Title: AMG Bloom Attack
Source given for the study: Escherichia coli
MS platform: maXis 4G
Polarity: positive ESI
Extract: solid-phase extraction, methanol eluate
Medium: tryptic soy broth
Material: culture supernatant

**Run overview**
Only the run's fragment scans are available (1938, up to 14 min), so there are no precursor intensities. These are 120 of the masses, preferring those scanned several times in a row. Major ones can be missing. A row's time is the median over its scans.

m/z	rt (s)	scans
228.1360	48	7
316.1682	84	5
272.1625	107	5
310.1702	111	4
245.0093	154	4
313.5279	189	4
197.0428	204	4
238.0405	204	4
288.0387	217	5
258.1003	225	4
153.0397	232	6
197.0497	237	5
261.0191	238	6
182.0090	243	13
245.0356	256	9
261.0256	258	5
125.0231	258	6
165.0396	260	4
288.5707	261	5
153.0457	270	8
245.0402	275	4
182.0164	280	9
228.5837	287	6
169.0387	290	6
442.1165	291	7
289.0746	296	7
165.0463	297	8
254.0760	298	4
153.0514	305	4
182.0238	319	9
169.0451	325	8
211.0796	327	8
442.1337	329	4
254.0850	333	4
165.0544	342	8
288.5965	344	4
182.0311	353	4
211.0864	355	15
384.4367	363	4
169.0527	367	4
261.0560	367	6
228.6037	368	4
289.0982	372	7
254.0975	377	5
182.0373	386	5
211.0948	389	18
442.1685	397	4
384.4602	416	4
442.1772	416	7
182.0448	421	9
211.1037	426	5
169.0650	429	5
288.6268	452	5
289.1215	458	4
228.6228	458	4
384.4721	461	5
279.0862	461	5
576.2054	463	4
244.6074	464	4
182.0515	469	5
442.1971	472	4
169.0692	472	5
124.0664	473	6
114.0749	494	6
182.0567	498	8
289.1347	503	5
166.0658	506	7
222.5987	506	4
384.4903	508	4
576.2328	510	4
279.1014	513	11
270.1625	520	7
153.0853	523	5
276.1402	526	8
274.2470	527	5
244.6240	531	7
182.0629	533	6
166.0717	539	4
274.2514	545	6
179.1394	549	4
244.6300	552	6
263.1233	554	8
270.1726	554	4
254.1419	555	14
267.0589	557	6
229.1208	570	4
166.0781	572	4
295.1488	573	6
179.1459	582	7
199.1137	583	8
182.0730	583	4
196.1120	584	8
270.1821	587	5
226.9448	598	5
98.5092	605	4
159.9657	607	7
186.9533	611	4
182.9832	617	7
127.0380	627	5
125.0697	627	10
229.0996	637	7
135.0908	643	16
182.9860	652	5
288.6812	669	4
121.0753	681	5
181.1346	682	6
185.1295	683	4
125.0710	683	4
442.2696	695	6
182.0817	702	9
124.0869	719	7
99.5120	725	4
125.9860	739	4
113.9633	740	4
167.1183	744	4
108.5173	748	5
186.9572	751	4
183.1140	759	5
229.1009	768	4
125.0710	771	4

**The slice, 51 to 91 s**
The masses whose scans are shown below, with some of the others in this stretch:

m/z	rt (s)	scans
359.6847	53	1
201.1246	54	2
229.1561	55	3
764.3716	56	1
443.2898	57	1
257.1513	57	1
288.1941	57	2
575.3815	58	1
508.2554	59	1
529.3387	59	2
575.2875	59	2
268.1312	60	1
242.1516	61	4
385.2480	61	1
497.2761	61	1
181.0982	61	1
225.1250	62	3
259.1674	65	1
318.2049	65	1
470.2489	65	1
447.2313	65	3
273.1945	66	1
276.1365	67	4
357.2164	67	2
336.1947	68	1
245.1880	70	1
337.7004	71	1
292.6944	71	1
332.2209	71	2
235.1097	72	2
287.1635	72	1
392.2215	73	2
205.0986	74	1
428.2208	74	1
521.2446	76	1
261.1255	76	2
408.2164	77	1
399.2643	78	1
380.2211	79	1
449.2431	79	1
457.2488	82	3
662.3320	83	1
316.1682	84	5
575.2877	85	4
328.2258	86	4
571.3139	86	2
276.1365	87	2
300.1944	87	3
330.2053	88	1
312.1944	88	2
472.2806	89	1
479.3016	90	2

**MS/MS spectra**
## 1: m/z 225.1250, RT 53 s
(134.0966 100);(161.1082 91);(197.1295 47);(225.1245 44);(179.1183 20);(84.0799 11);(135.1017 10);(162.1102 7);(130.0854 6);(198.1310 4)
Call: Tentative composition C11H17N2O3+. This scan alone may not settle the call. (p = 0.89).
Fragment ions: 84.0799 C5H10N+; 130.0854 C6H12NO2+ loss of C5H5NO; 134.0966 C9H12N+ loss of C2H5NO3; 161.1082 C10H13N2+ loss of CH2O2 + H2O; 179.1183 C10H15N2O+ loss of CH2O2; 197.1295 C10H17N2O2+ loss of CO; 225.1245 C11H17N2O3+ (precursor)

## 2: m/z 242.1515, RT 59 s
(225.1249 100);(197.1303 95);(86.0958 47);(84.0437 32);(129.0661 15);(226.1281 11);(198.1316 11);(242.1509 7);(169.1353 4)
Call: Tentatively CC(C)CC1NC(=O)C(CCC(N)=O)NC1=O or a related isomer (C11H19N3O3, [M+H]+). (p = 0.63). Class: Carboxylic acids and derivatives.
Fragment ions: 84.0437 C4H6NO+; 86.0958 C5H12N+; 129.0661 C5H9N2O2+; 225.1249 C11H17N2O3+ loss of NH3; 242.1509 C11H20N3O3+ (precursor)

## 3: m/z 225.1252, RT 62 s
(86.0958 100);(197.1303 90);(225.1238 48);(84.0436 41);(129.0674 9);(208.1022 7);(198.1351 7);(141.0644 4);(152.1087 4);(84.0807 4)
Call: Appears at about the same time as scan 2, and together they fit one molecule, C11H19N3O3, as [M+H]+ there and [M+H-NH3]+ here. The ion is then C11H17N2O3+.
Fragment ions: 84.0436 C4H6NO+; 86.0958 C5H12N+; 141.0644 C6H9N2O2+ loss of C5H8O; 225.1238 C11H17N2O3+ (precursor)

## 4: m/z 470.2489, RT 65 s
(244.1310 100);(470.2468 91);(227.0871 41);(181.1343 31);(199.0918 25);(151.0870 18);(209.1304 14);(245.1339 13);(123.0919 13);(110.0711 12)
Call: By mass alone: 123.0919 C7H11N2+.

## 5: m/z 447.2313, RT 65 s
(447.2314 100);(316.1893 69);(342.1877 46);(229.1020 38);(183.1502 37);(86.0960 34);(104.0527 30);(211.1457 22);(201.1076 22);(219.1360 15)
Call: By mass alone: 86.0960 C5H12N+. Commonly read as 86.0960 (leucine or isoleucine immonium), though other structures fit. Formula candidates: C24H35N2O4S+ 0.39.

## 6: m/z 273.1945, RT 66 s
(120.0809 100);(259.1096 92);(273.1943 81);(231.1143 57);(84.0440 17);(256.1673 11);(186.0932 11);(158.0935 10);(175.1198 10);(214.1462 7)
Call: Mass differences fit NH3 to 256.1673. By mass alone: 120.0809 C8H10N+. Commonly read as 120.0809 (phenylalanine immonium), though other structures fit.

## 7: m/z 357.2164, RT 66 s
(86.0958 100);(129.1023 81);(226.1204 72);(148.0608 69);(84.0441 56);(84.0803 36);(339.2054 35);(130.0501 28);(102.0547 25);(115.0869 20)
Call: Likely formula C16H28N4O5 ([M+H]+, ion C16H29N4O5+). (p = 0.87).
Fragment ions: 84.0441 C4H6NO+; 84.0803 C5H10N+; 86.0958 C5H12N+; 102.0547 C4H8NO2+; 115.0869 C5H11N2O+; 129.1023 C6H13N2O+; 130.0501 C5H8NO3+; 148.0608 C5H10NO4+; 339.2054 C16H27N4O4+ loss of H2O

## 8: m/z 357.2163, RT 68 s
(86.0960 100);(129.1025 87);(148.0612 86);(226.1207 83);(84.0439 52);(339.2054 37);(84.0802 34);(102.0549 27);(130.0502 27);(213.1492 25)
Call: Tentative composition C16H29N4O5+. (p = 0.62).
Fragment ions: 84.0439 C4H6NO+; 84.0802 C5H10N+; 86.0960 C5H12N+; 102.0549 C4H8NO2+; 129.1025 C6H13N2O+; 130.0502 C5H8NO3+; 148.0612 C5H10NO4+; 213.1492 C12H21O3+

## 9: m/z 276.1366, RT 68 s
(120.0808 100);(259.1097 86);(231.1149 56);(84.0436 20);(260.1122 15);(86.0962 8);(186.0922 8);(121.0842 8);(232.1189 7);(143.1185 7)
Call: The ion is C14H18N3O3+. (p = 1.00). Class: Carboxylic acids and derivatives.
Fragment ions: 84.0436 C4H6NO+; 86.0962 C5H12N+; 120.0808 C8H10N+; 186.0922 C12H12NO+ loss of C2H6N2O2; 259.1097 C14H15N2O3+ loss of NH3

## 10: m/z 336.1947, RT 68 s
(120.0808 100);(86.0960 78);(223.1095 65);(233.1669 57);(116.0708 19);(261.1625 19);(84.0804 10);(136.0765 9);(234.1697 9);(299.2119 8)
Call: Tentatively Leu-Phe-Gly, CC(C)CC(N)C(=O)NC(Cc1ccccc1)C(=O)NCC(=O)O or a related isomer (C17H25N3O4, [M+H]+). (p = 0.52). Class: Polypeptides.
Ranked candidates for C17H25N3O4 [M+H]+: Leu-Phe-Gly, CC(C)CC(N)C(=O)NC(Cc1ccccc1)C(=O)NCC(=O)O: 0.38; Ile-Phe-Gly, CCC(C)C(N)C(=O)NC(Cc1ccccc1)C(=O)NCC(=O)O: 0.07; none of these: 0.55
Fragment ions: 84.0804 C5H10N+; 86.0960 C5H12N+; 116.0708 C5H10NO2+; 120.0808 C8H10N+; 136.0765 C8H10NO+

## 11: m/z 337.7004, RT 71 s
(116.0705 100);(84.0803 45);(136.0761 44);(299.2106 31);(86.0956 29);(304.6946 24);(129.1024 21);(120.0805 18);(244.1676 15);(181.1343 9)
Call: By mass alone: 116.0705 C5H10NO2+, 86.0956 C5H12N+, 84.0803 C5H10N+. Commonly read as 86.0956 (leucine or isoleucine immonium), 84.0803 (lysine or pipecolate immonium), though other structures fit.

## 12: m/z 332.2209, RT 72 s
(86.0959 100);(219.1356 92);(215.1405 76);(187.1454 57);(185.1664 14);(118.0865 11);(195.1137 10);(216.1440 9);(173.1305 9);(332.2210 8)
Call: Likely formula C15H29N3O5 ([M+H]+, ion C15H30N3O5+). (p = 1.00).
Fragment ions: 86.0959 C5H12N+; 118.0865 C5H12NO2+; 173.1305 C13H17+; 187.1454 C9H19N2O2+; 332.2210 C15H30N3O5+ (precursor)

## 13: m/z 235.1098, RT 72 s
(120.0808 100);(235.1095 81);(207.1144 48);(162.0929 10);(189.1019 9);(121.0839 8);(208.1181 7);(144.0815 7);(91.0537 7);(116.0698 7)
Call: Likely CYCLO(-PHE-SER), O=C1NC(Cc2ccccc2)C(=O)NC1CO or a close isomer (C12H14N2O3, [M+H]+). (p = 0.73). Class: Carboxylic acids and derivatives.
Fragment ions: 91.0537 C7H7+; 116.0698 C5H10NO2+; 120.0808 C8H10N+; 144.0815 C10H10N+ loss of C2H5NO3; 189.1019 C11H13N2O+ loss of CH2O2; 207.1144 C11H15N2O2+ loss of CO; 235.1095 C12H15N2O3+ (precursor)

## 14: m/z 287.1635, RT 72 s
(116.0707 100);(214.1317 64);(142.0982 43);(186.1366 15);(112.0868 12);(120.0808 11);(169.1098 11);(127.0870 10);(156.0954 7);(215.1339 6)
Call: By mass alone: 120.0808 C8H10N+.

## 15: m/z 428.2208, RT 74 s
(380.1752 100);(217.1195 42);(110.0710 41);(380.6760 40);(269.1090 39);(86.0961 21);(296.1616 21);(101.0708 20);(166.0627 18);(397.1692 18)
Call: By mass alone: 101.0708 C4H9N2O+, 86.0961 C5H12N+. Commonly read as 86.0961 (leucine or isoleucine immonium), though other structures fit.

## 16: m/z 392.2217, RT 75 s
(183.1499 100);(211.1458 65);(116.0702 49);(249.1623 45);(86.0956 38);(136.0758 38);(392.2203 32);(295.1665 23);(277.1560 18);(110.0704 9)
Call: Tentatively Pro-Leu-Tyr, CC(C)CC(NC(=O)C1CCCN1)C(=O)NC(Cc1ccc(O)cc1)C(=O)O or a related isomer (C20H29N3O5, [M+H]+). (p = 0.51).
Ranked candidates for C20H29N3O5 [M+H]+: Pro-Leu-Tyr, CC(C)CC(NC(=O)C1CCCN1)C(=O)NC(Cc1ccc(O)cc1)C(=O)O: 0.13; Pro-Ile-Tyr, CCC(C)C(NC(=O)C1CCCN1)C(=O)NC(Cc1ccc(O)cc1)C(=O)O: 0.07; none of these: 0.80
Fragment ions: 86.0956 C5H12N+; 110.0704 C5H8N3+; 116.0702 C5H10NO2+; 136.0758 C8H10NO+; 183.1499 C10H19N2O+; 211.1458 C16H19+; 249.1623 C19H21+; 277.1560 C15H21N2O3+; 295.1665 C15H23N2O4+ loss of C5H7NO

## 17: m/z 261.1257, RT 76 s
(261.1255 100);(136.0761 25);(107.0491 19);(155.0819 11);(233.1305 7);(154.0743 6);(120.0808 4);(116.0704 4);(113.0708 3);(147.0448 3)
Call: C14H16N2O3, [M+H]+: cyclo(tyrosyl-prolyl) or an isomer (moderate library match). O=C1C(Cc2ccc(O)cc2)N=C(O)C2CCCN12. Class: Organic acids and derivatives > Carboxylic acids and derivatives.
Fragment ions: 107.0491 C7H7O+; 113.0708 C5H9N2O+; 136.0761 C8H10NO+; 147.0448 C9H7O2+; 155.0819 C7H11N2O2+; 261.1255 C14H17N2O3+ (precursor)

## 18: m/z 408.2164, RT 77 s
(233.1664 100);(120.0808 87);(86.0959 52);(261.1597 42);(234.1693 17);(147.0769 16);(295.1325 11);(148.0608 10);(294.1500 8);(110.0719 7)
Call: Likely formula C20H29N3O6 ([M+H]+, ion C20H30N3O6+). (p = 0.97). Class: Polypeptides.
Ranked candidates for C20H29N3O6 [M+H]+: Leu-Phe-Glu, CC(C)CC(N)C(=O)NC(Cc1ccccc1)C(=O)NC(CCC(=O)O)C(=O)O: 0.28; Ile-Phe-Glu, CCC(C)C(N)C(=O)NC(Cc1ccccc1)C(=O)NC(CCC(=O)O)C(=O)O: 0.17; none of these: 0.55
Fragment ions: 86.0959 C5H12N+; 110.0719 C5H8N3+; 120.0808 C8H10N+; 147.0769 C5H11N2O3+; 148.0608 C5H10NO4+; 233.1664 C14H21N2O+; 261.1597 C15H21N2O2+; 294.1500 C19H20NO2+; 295.1325 C19H19O3+

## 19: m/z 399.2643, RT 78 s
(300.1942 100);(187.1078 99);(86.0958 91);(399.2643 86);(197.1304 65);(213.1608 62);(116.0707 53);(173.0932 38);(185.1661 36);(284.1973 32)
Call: By mass alone: 116.0707 C5H10NO2+, 86.0958 C5H12N+. Commonly read as 86.0958 (leucine or isoleucine immonium), though other structures fit. Formula candidates: C24H35N2O3+ 0.28.

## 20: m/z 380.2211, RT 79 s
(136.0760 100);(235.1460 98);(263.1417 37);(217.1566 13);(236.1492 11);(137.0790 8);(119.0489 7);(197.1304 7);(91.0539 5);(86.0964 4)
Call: Tentatively Tyr-Val-Val, CC(C)C(NC(=O)C(NC(=O)C(N)Cc1ccc(O)cc1)C(C)C)C(=O)O or a related isomer (C19H29N3O5, [M+H]+). (p = 0.51).
Ranked candidates for C19H29N3O5 [M+H]+: Tyr-Val-Val, CC(C)C(NC(=O)C(NC(=O)C(N)Cc1ccc(O)cc1)C(C)C)C(=O)O: 0.24; none of these: 0.76
Fragment ions: 91.0539 C7H7+; 119.0489 C8H7O+; 136.0760 C8H10NO+; 197.1304 C15H17+

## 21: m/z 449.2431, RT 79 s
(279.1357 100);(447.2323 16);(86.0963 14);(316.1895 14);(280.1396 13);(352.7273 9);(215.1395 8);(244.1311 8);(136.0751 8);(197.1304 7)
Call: Tentative composition C22H33N4O6+. This ion alone may not settle the call. (p = 0.50).
Fragment ions: 86.0963 C5H12N+; 136.0751 C8H10NO+; 197.1304 C15H17+; 215.1395 C10H19N2O3+; 316.1895 C19H26NO3+

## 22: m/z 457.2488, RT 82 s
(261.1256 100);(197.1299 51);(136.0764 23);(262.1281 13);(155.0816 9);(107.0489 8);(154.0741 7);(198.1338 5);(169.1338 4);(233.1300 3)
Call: Tentatively Mabetailiamide, CC(C)C1NC(=O)C2CCCN2C(=O)C(Cc2ccc(O)cc2)NC(=O)C2CCCN2C1=O or a related isomer (C24H32N4O5, [M+H]+). (p = 0.60). Class: Carboxylic acids and derivatives.
Fragment ions: 107.0489 C7H7O+; 136.0764 C8H10NO+; 155.0816 C7H11N2O2+; 261.1256 C19H17O+

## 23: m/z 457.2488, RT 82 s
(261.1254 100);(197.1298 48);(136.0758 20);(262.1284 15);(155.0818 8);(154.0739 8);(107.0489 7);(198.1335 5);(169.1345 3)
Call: Tentatively Mabetailiamide, CC(C)C1NC(=O)C2CCCN2C(=O)C(Cc2ccc(O)cc2)NC(=O)C2CCCN2C1=O or a related isomer (C24H32N4O5, [M+H]+). (p = 0.60). Class: Carboxylic acids and derivatives.
Fragment ions: 107.0489 C7H7O+; 136.0758 C8H10NO+; 155.0818 C7H11N2O2+; 197.1298 C10H17N2O2+

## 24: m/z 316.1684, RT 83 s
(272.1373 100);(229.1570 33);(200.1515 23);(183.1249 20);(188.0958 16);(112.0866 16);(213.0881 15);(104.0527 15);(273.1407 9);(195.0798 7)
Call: Formula candidates: C17H22N3O3+ 0.14.

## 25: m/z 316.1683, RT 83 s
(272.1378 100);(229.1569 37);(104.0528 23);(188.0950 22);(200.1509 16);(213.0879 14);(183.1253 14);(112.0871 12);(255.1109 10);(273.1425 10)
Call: Formula candidates: C17H22N3O3+ 0.15.

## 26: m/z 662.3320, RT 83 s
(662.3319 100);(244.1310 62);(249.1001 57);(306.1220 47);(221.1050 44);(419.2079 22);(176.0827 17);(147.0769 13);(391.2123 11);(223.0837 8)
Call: Formula candidates: C38H48NO9+ 0.52; C33H48N3O11+ 0.11. If right, neutral C38H47NO9, [M+H]+. Assuming C38H48NO9+: assigned product ions: 391.2123 C22H31O6+, 244.1310 C15H18NO2+.

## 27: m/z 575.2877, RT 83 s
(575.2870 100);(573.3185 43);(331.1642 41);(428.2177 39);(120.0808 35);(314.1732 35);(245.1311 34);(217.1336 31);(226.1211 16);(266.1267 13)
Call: The ion is C27H39N6O8+. (p = 0.91). Class: Polypeptides. This scan alone may not settle the call.
Fragment ions: 120.0808 C8H10N+; 217.1336 C13H17N2O+; 226.1211 C15H16NO+; 245.1311 C19H17+; 331.1642 C18H23N2O4+; 428.2177 C23H30N3O5+; 575.2870 C27H39N6O8+ (precursor)

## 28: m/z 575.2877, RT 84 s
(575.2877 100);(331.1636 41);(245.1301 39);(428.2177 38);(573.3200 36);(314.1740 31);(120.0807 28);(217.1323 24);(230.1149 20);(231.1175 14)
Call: By mass alone: 120.0807 C8H10N+. Commonly read as 120.0807 (phenylalanine immonium), though other structures fit.

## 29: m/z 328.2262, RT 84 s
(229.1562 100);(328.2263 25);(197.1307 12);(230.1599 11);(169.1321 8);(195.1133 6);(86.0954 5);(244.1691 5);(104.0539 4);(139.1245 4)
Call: Likely formula C16H29N3O4 ([M+H]+, ion C16H30N3O4+). (p = 0.95). Class: Carboxylic acids and derivatives.
Ranked candidates for C16H29N3O4 [M+H]+: Diprotin B, CC(C)CC(NC(=O)C1CCCN1C(=O)C(N)C(C)C)C(=O)O: 0.50; CCC(C)C(NC(=O)C1CCCN1C(=O)C(N)C(C)C)C(=O)O: 0.31; none of these: 0.19
Fragment ions: 86.0954 C5H12N+; 169.1321 C9H17N2O+; 195.1133 C10H15N2O2+; 197.1307 C15H17+

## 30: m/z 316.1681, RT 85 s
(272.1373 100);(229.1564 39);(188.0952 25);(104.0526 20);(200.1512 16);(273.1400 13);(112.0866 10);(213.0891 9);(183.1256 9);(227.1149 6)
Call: Formula candidates: C17H22N3O3+ 0.13.

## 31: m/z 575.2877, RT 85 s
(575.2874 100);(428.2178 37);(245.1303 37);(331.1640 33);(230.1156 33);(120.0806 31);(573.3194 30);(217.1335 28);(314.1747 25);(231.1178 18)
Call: Likely NC(=O)CCC(NC(=O)C1CCCN1C(=O)C1CCCN1C(=O)C(N)Cc1ccccc1)C(=O)NC(CO)C(=O)O or a close isomer (C27H38N6O8, [M+H]+). (p = 0.72). Class: Polypeptides.
Fragment ions: 120.0806 C8H10N+; 217.1335 C13H17N2O+; 314.1747 C19H24NO3+; 331.1640 C18H23N2O4+; 428.2178 C23H30N3O5+; 575.2874 C27H39N6O8+ (precursor)

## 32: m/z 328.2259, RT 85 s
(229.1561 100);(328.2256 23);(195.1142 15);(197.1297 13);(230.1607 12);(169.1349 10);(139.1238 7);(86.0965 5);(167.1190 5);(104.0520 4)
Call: Likely formula C16H29N3O4 ([M+H]+, ion C16H30N3O4+). (p = 0.94). Class: Carboxylic acids and derivatives.
Ranked candidates for C16H29N3O4 [M+H]+: Diprotin B, CC(C)CC(NC(=O)C1CCCN1C(=O)C(N)C(C)C)C(=O)O: 0.50; CCC(C)C(NC(=O)C1CCCN1C(=O)C(N)C(C)C)C(=O)O: 0.31; none of these: 0.19
Fragment ions: 86.0965 C5H12N+; 139.1238 C8H15N2+; 167.1190 C9H15N2O+; 195.1142 C10H15N2O2+; 197.1297 C10H17N2O2+; 328.2256 C16H30N3O4+ (precursor)

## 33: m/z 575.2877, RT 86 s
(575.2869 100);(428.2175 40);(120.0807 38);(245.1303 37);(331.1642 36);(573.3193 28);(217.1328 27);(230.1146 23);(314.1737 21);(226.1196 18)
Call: Tentatively NC(=O)CCC(NC(=O)C1CCCN1C(=O)C1CCCN1C(=O)C(N)Cc1ccccc1)C(=O)NC(CO)C(=O)O or a related isomer (C27H38N6O8, [M+H]+). (p = 0.59). Class: Polypeptides. This scan alone may not settle the call.
Fragment ions: 120.0807 C8H10N+; 217.1328 C13H17N2O+; 314.1737 C19H24NO3+; 331.1642 C18H23N2O4+; 428.2175 C23H30N3O5+; 575.2869 C27H39N6O8+ (precursor)

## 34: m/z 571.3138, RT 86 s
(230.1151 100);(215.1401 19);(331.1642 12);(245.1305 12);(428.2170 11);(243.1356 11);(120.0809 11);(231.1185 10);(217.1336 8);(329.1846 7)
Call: Tentatively CCC(C)C(NC(=O)C(N)CCC(=O)O)C(=O)NC(C(=O)N1CCCC1C(=O)NC(CC(N)=O)C(=O)O)C(C)C or a related isomer (C25H42N6O9, [M+H]+). (p = 0.51).
Fragment ions: 120.0809 C8H10N+; 215.1401 C10H19N2O3+; 217.1336 C13H17N2O+; 245.1305 C19H17+; 331.1642 C18H23N2O4+

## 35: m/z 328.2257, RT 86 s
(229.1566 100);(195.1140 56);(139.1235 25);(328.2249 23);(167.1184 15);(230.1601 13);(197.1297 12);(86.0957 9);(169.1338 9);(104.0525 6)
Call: Likely formula C16H29N3O4 ([M+H]+, ion C16H30N3O4+). This scan alone may not settle the call. (p = 0.90).
Ranked candidates for C16H29N3O4 [M+H]+: Diprotin B, CC(C)CC(NC(=O)C1CCCN1C(=O)C(N)C(C)C)C(=O)O: 0.08; CCC(C)C(NC(=O)C1CCCN1C(=O)C(N)C(C)C)C(=O)O: 0.03; none of these: 0.89
Fragment ions: 86.0957 C5H12N+; 139.1235 C8H15N2+; 167.1184 C9H15N2O+; 169.1338 C9H17N2O+; 195.1140 C10H15N2O2+; 197.1297 C10H17N2O2+; 328.2249 C16H30N3O4+ (precursor)

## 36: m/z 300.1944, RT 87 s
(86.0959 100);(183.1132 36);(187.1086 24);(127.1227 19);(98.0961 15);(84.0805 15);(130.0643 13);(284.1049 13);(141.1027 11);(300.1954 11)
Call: Tentative composition C14H26N3O4+. (p = 0.64).
Fragment ions: 84.0805 C5H10N+; 86.0959 C5H12N+; 98.0961 C6H12N+; 127.1227 C7H15N2+; 130.0643 C9H8N+; 141.1027 C7H13N2O+; 183.1132 C9H15N2O2+; 187.1086 C8H15N2O3+

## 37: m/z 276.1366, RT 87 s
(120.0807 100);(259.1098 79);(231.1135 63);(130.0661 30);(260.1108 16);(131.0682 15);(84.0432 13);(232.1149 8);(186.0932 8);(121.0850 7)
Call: Likely Cyclo(S-Phe-S-Gln), NC(=O)CCC1NC(=O)C(Cc2ccccc2)NC1=O or a close isomer (C14H17N3O3, [M+H]+). (p = 0.74). Class: Carboxylic acids and derivatives.
Fragment ions: 84.0432 C4H6NO+; 120.0807 C8H10N+; 130.0661 C9H8N+; 231.1135 C13H15N2O2+ loss of CH3NO; 259.1098 C14H15N2O3+ loss of NH3

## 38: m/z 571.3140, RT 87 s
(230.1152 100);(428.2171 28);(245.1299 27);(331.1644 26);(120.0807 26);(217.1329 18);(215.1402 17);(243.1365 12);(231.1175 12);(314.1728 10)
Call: Tentatively CCC(C)C(NC(=O)C(N)CCC(=O)O)C(=O)NC(C(=O)N1CCCC1C(=O)NC(CC(N)=O)C(=O)O)C(C)C or a related isomer (C25H42N6O9, [M+H]+). (p = 0.51).
Fragment ions: 120.0807 C8H10N+; 215.1402 C10H19N2O3+; 217.1329 C13H17N2O+; 331.1644 C18H23N2O4+

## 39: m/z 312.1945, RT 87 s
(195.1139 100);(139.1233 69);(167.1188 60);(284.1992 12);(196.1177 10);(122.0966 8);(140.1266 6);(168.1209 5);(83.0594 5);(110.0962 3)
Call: Mass differences fit CO to 284.1992. By mass alone: 139.1233 C8H15N2+, 122.0966 C8H12N+.

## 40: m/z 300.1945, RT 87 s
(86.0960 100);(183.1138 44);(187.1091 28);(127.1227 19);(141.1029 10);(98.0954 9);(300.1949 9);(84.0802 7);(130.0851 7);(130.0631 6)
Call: The ion is C14H26N3O4+. (p = 0.99).
Fragment ions: 84.0802 C5H10N+; 86.0960 C5H12N+; 98.0954 C6H12N+; 127.1227 C7H15N2+; 130.0851 C6H12NO2+; 141.1029 C7H13N2O+; 183.1138 C9H15N2O2+

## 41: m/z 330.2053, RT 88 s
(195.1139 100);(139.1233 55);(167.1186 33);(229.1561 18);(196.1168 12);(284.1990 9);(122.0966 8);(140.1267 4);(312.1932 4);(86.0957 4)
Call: By mass alone: 139.1233 C8H15N2+, 122.0966 C8H12N+.

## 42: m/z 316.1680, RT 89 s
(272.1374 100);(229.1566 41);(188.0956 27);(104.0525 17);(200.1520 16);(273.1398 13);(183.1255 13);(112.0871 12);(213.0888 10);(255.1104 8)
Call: Formula candidates: C17H22N3O3+ 0.13.

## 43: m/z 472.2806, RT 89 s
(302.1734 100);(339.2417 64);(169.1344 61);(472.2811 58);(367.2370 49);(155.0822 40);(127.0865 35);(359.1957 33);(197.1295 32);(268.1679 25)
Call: Formula candidates: C26H38N3O5+ 0.28.

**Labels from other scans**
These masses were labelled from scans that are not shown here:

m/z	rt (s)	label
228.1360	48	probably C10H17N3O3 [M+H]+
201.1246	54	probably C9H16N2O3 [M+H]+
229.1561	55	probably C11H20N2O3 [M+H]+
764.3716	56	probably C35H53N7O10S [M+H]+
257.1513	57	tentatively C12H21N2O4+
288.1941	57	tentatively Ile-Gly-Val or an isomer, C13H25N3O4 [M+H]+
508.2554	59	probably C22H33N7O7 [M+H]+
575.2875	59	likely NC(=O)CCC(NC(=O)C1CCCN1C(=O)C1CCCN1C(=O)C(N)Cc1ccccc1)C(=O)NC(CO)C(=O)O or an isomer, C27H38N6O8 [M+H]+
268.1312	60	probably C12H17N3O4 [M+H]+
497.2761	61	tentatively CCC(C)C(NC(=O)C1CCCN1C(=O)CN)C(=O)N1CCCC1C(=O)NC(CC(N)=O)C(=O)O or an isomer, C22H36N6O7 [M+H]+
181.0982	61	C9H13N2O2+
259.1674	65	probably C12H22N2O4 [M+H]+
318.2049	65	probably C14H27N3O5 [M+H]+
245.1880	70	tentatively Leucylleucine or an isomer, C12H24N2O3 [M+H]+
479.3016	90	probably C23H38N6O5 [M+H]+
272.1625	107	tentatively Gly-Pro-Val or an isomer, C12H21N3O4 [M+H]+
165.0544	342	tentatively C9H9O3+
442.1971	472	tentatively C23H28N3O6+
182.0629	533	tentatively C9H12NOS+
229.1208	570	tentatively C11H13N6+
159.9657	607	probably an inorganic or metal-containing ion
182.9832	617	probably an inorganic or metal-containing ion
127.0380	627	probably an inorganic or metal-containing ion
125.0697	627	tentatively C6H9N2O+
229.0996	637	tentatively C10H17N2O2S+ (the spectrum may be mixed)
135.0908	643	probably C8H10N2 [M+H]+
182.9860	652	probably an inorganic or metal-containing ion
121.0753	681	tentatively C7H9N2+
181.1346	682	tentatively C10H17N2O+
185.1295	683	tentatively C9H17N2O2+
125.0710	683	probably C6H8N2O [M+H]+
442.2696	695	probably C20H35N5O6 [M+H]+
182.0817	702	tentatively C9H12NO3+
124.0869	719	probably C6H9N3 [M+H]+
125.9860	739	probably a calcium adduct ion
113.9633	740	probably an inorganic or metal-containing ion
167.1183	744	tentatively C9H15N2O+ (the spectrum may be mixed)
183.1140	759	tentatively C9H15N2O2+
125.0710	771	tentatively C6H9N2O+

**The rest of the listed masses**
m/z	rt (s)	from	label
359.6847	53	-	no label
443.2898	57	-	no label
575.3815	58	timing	probably [2M+H]+ of the molecule that gives 288.1941 (tentatively Ile-Gly-Val or an isomer)
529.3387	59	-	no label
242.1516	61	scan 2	tentatively CC(C)CC1NC(=O)C(CCC(N)=O)NC1=O or an isomer, C11H19N3O3 [M+H]+
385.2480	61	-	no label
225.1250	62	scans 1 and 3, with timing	probably [M+H-NH3]+ of the molecule that gives 242.1516 (tentatively CC(C)CC1NC(=O)C(CCC(N)=O)NC1=O or an isomer)
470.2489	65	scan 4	no label
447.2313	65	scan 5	no label
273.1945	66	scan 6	no label
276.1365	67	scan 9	C14H18N3O3+
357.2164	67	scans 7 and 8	probably C16H28N4O5 [M+H]+
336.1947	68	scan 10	tentatively Leu-Phe-Gly or an isomer, C17H25N3O4 [M+H]+
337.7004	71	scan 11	no label
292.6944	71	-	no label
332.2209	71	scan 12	probably C15H29N3O5 [M+H]+
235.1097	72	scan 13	likely CYCLO(-PHE-SER) or an isomer, C12H14N2O3 [M+H]+
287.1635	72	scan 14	no label
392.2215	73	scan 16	tentatively Pro-Leu-Tyr or an isomer, C20H29N3O5 [M+H]+
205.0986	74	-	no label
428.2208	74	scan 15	no label
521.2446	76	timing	probably [2M+H]+ of the molecule that gives 261.1255 (tentatively cyclo(tyrosyl-prolyl) or an isomer)
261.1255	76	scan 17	tentatively cyclo(tyrosyl-prolyl) or an isomer, C14H16N2O3 [M+H]+
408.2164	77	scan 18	probably C20H29N3O6 [M+H]+
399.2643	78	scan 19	no label
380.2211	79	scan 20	tentatively Tyr-Val-Val or an isomer, C19H29N3O5 [M+H]+
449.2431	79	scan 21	tentatively C22H33N4O6+
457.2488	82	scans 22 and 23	tentatively Mabetailiamide or an isomer, C24H32N4O5 [M+H]+
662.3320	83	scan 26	no label
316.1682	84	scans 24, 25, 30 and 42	no label
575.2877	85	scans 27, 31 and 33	likely NC(=O)CCC(NC(=O)C1CCCN1C(=O)C1CCCN1C(=O)C(N)Cc1ccccc1)C(=O)NC(CO)C(=O)O or an isomer, C27H38N6O8 [M+H]+
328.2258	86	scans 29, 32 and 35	probably C16H29N3O4 [M+H]+
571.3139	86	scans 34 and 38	tentatively CCC(C)C(NC(=O)C(N)CCC(=O)O)C(=O)NC(C(=O)N1CCCC1C(=O)NC(CC(N)=O)C(=O)O)C(C)C or an isomer, C25H42N6O9 [M+H]+
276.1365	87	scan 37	likely Cyclo(S-Phe-S-Gln) or an isomer, C14H17N3O3 [M+H]+
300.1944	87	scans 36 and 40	tentatively C14H26N3O4+
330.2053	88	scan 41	no label
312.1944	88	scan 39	no label
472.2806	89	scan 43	no label
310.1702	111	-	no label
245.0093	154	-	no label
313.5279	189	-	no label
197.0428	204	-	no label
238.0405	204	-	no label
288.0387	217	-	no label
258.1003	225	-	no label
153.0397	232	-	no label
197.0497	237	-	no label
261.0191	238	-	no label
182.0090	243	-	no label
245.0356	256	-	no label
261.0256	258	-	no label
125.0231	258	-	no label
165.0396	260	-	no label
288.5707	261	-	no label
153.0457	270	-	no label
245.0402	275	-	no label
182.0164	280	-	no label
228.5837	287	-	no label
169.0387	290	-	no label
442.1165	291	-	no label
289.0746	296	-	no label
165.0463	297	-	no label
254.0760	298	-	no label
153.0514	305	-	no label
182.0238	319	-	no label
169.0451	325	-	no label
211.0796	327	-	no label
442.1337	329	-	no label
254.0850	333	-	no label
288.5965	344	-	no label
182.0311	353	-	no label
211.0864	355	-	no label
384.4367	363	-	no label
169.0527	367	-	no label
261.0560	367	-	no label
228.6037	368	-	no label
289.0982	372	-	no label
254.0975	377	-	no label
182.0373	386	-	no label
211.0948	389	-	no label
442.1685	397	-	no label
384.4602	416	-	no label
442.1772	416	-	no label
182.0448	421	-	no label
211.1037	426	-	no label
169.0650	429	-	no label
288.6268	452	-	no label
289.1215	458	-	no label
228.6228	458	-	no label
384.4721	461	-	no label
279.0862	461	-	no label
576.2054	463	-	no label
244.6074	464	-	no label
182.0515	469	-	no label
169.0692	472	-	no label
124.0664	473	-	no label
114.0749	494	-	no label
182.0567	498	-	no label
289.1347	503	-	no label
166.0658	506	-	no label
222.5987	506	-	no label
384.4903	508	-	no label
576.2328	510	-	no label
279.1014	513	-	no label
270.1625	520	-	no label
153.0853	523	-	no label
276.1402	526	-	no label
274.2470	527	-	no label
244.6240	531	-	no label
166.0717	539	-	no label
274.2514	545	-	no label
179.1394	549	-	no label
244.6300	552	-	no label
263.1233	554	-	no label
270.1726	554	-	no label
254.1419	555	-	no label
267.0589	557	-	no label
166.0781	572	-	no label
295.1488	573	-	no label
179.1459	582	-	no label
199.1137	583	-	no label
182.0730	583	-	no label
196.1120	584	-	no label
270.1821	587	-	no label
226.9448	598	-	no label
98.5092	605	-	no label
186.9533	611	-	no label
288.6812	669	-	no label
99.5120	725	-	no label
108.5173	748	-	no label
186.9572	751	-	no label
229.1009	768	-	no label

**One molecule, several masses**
- At 57 s, 2 masses probably come from one molecule, tentatively Ile-Gly-Val or an isomer (C13H25N3O4): 288.1941 [M+H]+ and 575.3815 [2M+H]+.
- At 61 s, 2 masses probably come from one molecule, tentatively CC(C)CC1NC(=O)C(CCC(N)=O)NC1=O or an isomer (C11H19N3O3): 242.1516 [M+H]+ and 225.1250 [M+H-NH3]+.
- At 76 s, 2 masses probably come from one molecule, tentatively cyclo(tyrosyl-prolyl) or an isomer (C14H16N2O3): 261.1255 [M+H]+ and 521.2446 [2M+H]+.